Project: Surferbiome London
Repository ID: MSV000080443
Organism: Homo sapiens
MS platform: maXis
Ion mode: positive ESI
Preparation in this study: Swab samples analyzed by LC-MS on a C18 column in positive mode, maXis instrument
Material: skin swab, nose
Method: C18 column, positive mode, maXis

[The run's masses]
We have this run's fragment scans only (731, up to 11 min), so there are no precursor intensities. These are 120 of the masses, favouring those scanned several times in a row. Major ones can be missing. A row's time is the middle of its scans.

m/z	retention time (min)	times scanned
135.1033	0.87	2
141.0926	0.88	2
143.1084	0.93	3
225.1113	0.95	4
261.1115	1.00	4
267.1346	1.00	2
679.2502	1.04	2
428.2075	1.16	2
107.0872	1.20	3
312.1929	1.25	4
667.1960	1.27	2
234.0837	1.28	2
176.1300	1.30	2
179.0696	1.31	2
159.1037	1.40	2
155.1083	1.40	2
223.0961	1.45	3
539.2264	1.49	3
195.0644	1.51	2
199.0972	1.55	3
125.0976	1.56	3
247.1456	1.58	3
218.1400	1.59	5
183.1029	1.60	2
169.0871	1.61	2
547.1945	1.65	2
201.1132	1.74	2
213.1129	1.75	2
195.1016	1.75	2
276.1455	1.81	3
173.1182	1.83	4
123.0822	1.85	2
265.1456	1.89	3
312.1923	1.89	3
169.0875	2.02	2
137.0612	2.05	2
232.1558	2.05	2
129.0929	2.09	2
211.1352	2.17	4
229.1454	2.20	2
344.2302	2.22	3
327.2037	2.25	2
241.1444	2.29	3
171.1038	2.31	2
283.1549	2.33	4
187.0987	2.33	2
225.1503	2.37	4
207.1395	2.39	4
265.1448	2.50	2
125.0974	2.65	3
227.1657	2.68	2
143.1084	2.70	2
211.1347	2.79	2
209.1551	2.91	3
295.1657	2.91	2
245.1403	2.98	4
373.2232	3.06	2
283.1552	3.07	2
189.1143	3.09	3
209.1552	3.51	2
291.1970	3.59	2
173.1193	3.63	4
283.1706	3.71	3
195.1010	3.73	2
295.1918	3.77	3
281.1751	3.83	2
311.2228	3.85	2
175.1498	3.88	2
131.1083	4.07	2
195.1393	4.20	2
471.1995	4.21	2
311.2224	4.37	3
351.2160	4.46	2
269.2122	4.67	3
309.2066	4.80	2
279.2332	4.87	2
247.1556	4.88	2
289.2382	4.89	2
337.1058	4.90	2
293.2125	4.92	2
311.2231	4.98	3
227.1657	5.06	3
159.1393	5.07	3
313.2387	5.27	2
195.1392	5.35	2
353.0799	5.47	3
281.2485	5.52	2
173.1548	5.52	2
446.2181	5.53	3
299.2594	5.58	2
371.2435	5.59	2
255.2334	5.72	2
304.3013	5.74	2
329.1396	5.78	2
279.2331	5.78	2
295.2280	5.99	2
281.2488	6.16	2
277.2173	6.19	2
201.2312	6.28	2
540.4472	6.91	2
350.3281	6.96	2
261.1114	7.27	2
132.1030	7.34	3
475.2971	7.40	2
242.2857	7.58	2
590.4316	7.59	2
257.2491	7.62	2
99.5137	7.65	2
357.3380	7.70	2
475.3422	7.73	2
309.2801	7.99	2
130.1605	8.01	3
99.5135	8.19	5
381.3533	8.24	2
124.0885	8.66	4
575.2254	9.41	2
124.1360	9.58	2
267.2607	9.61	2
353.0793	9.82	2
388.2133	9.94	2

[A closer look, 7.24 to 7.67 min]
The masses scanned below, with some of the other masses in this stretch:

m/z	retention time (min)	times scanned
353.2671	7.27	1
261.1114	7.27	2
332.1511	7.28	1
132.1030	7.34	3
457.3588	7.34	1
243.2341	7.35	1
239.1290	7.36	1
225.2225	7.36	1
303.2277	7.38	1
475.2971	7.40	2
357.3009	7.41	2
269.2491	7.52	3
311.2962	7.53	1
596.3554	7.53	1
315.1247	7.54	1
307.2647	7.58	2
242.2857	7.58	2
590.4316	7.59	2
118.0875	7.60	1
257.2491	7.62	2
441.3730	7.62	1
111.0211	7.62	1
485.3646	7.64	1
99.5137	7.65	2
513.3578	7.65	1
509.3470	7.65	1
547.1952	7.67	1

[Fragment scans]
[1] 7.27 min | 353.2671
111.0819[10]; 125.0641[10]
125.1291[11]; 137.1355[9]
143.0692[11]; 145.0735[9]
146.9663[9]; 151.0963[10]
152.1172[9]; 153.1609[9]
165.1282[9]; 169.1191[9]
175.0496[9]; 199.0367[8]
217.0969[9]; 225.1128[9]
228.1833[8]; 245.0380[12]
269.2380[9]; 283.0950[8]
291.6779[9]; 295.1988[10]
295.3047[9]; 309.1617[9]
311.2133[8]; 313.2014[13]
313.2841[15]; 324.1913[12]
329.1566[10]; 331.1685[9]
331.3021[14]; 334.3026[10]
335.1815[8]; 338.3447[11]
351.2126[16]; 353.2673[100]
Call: The ion is C19H38NaO4+. Another ion of the same compound would help confirm this. Some main peaks are unassigned, so the spectrum may be mixed.

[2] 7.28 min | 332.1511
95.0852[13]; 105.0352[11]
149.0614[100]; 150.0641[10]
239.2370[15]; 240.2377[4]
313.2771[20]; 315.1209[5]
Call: Tentative composition C18H22NO5+. This scan alone may not settle the call. Some main peaks are unassigned, so the spectrum may be mixed.

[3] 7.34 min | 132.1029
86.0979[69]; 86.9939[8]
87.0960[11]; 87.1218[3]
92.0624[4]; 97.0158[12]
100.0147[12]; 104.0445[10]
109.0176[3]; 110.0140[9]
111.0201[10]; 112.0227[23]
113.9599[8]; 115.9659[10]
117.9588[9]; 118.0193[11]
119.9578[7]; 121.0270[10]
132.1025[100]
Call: The ion is C6H14NO2+. This scan alone may not settle the call.

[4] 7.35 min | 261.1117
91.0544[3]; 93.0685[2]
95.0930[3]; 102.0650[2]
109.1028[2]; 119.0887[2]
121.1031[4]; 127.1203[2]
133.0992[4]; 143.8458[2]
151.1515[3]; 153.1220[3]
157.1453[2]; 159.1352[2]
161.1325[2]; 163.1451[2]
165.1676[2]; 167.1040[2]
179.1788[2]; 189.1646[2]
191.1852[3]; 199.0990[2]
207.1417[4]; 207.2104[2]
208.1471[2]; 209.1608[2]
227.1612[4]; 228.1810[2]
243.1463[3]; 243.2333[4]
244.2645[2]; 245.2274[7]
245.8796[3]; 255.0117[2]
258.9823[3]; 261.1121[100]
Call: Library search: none. No confident formula. Small ions: 161.1325 C12H17+, 102.0650 C3H8N3O+, 91.0544 C7H7+.

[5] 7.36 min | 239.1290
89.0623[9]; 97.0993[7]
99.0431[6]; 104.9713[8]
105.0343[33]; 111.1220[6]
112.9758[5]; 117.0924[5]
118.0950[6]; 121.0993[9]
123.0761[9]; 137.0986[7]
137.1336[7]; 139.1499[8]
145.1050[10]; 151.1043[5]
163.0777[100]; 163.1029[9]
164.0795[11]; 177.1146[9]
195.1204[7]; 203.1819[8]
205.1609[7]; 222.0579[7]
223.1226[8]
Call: The ion is C13H19O4+. This scan alone may not settle the call. Some main peaks are unassigned, so the spectrum may be mixed.

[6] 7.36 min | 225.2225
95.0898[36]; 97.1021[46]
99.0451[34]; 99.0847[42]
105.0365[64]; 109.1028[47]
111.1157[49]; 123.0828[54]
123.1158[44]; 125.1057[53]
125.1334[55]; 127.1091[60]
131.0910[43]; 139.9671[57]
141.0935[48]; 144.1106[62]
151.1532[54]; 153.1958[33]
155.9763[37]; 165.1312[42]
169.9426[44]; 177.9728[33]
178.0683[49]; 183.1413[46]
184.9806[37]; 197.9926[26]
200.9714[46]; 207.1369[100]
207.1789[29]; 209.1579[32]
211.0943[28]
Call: The ion is C15H29O+. This scan alone may not settle the call. Some main peaks are unassigned, so the spectrum may be mixed.

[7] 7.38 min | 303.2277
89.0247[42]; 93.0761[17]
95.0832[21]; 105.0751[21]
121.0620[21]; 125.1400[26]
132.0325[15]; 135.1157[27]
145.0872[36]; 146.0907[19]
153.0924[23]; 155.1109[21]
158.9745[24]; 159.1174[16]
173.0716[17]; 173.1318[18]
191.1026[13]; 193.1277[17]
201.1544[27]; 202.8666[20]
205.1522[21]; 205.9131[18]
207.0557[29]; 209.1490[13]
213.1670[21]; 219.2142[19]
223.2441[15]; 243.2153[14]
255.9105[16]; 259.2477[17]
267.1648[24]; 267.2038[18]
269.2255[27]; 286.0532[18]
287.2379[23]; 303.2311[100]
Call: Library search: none. No confident formula. Neutral losses: 2 H2O to 267.2038. Small ions: 135.1157 C10H15+.

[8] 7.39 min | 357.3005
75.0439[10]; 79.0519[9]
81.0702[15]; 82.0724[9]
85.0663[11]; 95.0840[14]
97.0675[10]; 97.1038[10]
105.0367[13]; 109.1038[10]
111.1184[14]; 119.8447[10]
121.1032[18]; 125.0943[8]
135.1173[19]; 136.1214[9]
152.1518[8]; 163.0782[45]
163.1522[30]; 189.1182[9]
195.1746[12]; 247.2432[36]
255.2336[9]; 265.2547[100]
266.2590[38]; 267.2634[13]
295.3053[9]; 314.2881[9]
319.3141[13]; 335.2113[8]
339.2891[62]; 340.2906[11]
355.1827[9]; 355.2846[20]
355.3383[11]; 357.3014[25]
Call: The ion is C21H41O4+.

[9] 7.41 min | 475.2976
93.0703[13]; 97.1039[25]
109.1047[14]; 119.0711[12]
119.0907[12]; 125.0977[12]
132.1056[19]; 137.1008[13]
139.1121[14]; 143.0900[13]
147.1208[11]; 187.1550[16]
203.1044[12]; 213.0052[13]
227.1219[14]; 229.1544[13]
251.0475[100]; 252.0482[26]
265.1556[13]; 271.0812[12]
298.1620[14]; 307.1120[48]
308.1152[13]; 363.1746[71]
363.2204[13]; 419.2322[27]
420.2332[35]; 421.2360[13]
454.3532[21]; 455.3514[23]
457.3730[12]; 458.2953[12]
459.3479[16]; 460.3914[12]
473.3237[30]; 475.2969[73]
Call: C28H44O4P+; most likely C28H43O4P as [M+H]+. No structure assigned.

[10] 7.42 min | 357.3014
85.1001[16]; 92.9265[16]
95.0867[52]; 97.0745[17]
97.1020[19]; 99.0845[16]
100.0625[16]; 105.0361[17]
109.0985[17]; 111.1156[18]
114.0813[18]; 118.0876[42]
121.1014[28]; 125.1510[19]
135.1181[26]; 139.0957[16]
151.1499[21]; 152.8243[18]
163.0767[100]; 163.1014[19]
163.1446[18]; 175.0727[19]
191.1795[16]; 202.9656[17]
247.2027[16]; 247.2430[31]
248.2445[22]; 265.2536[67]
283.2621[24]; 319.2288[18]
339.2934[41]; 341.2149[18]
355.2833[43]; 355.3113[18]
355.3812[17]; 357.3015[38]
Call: The ion is C21H41O4+.

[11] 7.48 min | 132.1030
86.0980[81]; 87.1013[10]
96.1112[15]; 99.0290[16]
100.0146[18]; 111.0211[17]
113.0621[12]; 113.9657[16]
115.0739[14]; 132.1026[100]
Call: The ion is C6H14NO2+. This scan alone may not settle the call.

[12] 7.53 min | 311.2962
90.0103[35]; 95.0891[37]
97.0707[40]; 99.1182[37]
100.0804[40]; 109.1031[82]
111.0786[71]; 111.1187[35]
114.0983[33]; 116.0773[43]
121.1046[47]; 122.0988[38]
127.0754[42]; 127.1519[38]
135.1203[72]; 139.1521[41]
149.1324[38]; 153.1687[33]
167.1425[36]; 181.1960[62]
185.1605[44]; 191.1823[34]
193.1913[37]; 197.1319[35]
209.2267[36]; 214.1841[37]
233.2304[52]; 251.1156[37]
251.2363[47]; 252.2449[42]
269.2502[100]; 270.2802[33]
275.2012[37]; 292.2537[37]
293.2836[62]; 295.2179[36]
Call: Tentative composition C20H39O2+. This scan alone may not settle the call. Some main peaks are unassigned, so the spectrum may be mixed.

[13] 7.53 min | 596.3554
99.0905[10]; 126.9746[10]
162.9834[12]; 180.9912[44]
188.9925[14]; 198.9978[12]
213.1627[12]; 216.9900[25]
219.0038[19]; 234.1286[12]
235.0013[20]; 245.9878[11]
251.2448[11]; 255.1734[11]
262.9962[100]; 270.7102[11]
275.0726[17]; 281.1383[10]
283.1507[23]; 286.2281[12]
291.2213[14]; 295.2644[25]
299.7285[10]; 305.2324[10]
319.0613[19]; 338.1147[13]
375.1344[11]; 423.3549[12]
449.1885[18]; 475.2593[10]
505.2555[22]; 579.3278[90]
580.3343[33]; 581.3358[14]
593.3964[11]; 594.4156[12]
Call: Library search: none. No confident formula. Neutral losses: NH3 to 579.3278. Small ions: 99.0905 C5H11N2+.

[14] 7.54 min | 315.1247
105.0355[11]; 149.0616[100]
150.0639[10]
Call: Tentative composition C18H19O5+. This scan alone may not settle the call. Some main peaks are unassigned, so the spectrum may be mixed.

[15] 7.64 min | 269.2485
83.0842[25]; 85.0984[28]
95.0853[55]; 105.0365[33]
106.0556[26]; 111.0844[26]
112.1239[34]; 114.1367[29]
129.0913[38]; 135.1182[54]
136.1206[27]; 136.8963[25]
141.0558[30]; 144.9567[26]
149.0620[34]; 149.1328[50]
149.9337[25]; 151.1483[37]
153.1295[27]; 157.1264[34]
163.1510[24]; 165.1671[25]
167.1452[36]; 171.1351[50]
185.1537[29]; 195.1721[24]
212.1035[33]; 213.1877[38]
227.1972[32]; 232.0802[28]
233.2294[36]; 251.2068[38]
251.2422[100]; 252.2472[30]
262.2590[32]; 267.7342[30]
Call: Tentative composition C17H33O2+. Some main peaks are unassigned, so the spectrum may be mixed.

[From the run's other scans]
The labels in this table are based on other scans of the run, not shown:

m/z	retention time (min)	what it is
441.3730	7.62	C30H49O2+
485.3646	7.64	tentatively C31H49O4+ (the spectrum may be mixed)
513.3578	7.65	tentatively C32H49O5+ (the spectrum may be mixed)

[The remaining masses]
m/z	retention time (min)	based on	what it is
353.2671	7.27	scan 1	probably C19H38NaO4+ (the spectrum may be mixed)
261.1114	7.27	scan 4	not assigned
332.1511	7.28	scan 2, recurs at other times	tentatively C18H22NO5+ (the spectrum may be mixed) (perhaps background, or a peak's tail)
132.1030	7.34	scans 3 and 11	probably C6H14NO2+
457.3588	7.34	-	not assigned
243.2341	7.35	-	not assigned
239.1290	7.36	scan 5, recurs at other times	probably C13H19O4+ (the spectrum may be mixed) (perhaps background, or a peak's tail)
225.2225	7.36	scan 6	probably C15H29O+ (the spectrum may be mixed)
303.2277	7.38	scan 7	not assigned
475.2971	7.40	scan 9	probably C28H43O4P [M+H]+
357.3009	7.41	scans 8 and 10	probably C21H41O4+
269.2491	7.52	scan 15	tentatively C17H33O2+ (the spectrum may be mixed)
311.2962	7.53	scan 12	tentatively C20H39O2+ (the spectrum may be mixed)
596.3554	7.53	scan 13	not assigned
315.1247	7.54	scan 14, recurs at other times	tentatively C18H19O5+ (the spectrum may be mixed) (perhaps background, or a peak's tail)
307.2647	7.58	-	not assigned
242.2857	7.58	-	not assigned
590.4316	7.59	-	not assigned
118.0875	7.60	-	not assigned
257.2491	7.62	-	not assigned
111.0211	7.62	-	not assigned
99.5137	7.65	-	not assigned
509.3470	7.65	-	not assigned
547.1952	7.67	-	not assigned